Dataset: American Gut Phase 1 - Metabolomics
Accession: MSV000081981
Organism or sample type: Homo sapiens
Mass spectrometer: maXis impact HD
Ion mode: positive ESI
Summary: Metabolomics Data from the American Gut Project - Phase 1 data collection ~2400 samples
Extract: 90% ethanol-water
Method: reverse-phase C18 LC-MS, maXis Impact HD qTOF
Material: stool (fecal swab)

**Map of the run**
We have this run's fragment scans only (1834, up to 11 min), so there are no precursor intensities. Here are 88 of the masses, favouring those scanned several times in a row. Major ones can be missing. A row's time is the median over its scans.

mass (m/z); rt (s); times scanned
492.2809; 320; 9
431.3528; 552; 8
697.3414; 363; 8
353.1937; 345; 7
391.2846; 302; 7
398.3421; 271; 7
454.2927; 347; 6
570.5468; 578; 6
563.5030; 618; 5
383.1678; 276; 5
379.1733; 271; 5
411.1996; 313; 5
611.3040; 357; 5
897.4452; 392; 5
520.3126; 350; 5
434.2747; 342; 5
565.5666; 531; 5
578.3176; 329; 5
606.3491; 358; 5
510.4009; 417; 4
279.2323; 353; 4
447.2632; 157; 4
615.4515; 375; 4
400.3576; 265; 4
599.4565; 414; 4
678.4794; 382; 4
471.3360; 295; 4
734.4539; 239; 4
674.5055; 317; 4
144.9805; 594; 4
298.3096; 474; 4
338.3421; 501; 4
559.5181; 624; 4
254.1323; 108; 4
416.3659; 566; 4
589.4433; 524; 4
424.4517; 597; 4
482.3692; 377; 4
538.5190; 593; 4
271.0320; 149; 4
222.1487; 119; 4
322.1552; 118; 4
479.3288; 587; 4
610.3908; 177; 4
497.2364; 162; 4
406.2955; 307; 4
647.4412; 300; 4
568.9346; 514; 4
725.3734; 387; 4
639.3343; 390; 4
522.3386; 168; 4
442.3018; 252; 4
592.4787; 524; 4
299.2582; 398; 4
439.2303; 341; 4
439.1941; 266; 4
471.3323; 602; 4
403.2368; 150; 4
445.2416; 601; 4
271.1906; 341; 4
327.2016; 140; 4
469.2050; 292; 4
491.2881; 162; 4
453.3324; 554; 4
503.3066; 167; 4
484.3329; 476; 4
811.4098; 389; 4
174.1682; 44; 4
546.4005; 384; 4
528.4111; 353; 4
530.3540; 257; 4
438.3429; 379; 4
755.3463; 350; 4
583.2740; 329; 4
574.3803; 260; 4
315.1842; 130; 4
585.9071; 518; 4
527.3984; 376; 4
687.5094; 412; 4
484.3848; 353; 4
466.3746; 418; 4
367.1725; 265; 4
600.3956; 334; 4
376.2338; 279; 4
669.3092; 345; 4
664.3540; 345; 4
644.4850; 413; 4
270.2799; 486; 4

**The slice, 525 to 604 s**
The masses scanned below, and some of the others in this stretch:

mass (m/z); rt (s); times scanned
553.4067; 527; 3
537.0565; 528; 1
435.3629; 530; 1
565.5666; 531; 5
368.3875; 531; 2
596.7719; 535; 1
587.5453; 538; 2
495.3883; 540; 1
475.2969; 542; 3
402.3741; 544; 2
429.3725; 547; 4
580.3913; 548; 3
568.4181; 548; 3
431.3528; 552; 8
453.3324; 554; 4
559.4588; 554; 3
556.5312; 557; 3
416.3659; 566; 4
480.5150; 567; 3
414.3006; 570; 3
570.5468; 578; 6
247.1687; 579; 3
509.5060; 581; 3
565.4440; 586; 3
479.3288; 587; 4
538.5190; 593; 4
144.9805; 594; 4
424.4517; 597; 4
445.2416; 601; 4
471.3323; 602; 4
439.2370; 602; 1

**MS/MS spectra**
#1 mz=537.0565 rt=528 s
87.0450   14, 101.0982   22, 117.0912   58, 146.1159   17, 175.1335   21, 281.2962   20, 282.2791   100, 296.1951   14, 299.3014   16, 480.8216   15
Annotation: By mass alone: 117.0912 C6H13O2+.

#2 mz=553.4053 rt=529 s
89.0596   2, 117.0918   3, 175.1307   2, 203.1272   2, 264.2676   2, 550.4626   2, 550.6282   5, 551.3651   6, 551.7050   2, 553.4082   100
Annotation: Ion formula probably C30H58NaO7+. This scan alone may not settle the call.

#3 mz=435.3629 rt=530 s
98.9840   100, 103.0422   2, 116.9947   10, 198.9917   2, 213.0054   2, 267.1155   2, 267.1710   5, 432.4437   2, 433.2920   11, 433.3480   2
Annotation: Tentatively Tris(2-ethylhexyl)phosphate, CCCCC(CC)COP(=O)(OCC(CC)CCCC)OCC(CC)CCCC (C24H51O4P, [M+H]+). Estimated probability 0.66.
Fragment ions: 267.1710: C12H28O4P+; 98.9840: H4O4P+
Possible structures for C24H51O4P [M+H]+ (probability): 0.66 Tris(2-ethylhexyl)phosphate, CCCCC(CC)COP(=O)(OCC(CC)CCCC)OCC(CC)CCCC; 0.05 dodecyl dihexyl phosphate, CCCCCCCCCCCCOP(=O)(OCCCCCC)OCCCCCC; 0.29 something else

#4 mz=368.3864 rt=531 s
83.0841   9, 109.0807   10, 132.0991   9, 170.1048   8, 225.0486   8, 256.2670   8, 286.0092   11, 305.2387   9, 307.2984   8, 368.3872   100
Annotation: Ion formula probably C24H50NO+. This scan alone may not settle the call.

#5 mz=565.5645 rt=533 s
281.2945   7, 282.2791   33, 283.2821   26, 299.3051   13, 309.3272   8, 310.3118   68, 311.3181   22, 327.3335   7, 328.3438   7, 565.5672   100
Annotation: Ion formula C36H73N2O2+; adduct and structure open.

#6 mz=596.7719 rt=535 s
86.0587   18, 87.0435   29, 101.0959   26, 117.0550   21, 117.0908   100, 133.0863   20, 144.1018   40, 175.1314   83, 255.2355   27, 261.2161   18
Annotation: By mass alone: 117.0550 C5H9O3+, 87.0435 C4H7O2+.

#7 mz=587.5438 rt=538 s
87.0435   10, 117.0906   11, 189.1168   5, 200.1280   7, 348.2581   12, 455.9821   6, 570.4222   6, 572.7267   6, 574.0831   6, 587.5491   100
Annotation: By mass alone: 87.0435 C4H7O2+.

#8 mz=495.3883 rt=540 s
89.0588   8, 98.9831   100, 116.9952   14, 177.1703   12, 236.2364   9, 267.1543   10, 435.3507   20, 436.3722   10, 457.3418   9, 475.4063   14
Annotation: By mass alone: 89.0588 C4H9O2+.

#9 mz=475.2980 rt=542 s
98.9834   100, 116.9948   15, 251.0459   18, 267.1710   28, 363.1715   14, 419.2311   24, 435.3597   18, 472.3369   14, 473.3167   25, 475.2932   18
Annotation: Ion formula probably C28H44O4P+. This scan alone may not settle the call. Estimated probability 0.73.
Fragment ions: 475.2932: precursor; 419.2311: C24H36O4P+ loss of C4H8; 363.1715: C20H28O4P+; 267.1710: C12H28O4P+; 251.0459: C12H12O4P+; 98.9834: H4O4P+

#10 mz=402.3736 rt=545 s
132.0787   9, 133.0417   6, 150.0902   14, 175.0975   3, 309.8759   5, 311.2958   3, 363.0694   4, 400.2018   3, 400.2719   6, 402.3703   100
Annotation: Ion formula probably C27H48NO+. This scan alone may not settle the call.

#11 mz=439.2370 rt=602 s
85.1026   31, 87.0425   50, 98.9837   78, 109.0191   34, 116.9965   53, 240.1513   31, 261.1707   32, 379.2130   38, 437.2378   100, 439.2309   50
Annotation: Unassigned.

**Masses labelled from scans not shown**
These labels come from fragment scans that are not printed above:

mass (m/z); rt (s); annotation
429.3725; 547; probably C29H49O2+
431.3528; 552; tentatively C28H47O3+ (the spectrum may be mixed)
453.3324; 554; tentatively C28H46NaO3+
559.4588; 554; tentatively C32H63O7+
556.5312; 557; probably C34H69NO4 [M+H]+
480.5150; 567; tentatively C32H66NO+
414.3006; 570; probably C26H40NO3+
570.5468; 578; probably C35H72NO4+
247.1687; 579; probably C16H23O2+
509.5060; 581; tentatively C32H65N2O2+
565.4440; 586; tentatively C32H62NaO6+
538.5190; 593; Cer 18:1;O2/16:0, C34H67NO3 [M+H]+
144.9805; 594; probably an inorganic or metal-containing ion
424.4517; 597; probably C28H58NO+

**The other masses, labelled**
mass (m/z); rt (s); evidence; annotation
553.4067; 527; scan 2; tentatively C30H58NaO7+
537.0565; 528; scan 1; not assigned
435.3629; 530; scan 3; tentatively Tris(2-ethylhexyl)phosphate, C24H51O4P [M+H]+, usually a lab contaminant
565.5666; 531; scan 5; probably C36H73N2O2+
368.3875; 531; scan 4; tentatively C24H50NO+
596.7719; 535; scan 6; not assigned
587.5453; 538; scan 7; not assigned
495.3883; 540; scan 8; not assigned
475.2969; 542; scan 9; tentatively C28H44O4P+
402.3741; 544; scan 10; tentatively C27H48NO+
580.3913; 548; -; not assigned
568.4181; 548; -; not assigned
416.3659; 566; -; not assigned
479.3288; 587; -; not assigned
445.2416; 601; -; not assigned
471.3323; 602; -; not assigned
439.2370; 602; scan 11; not assigned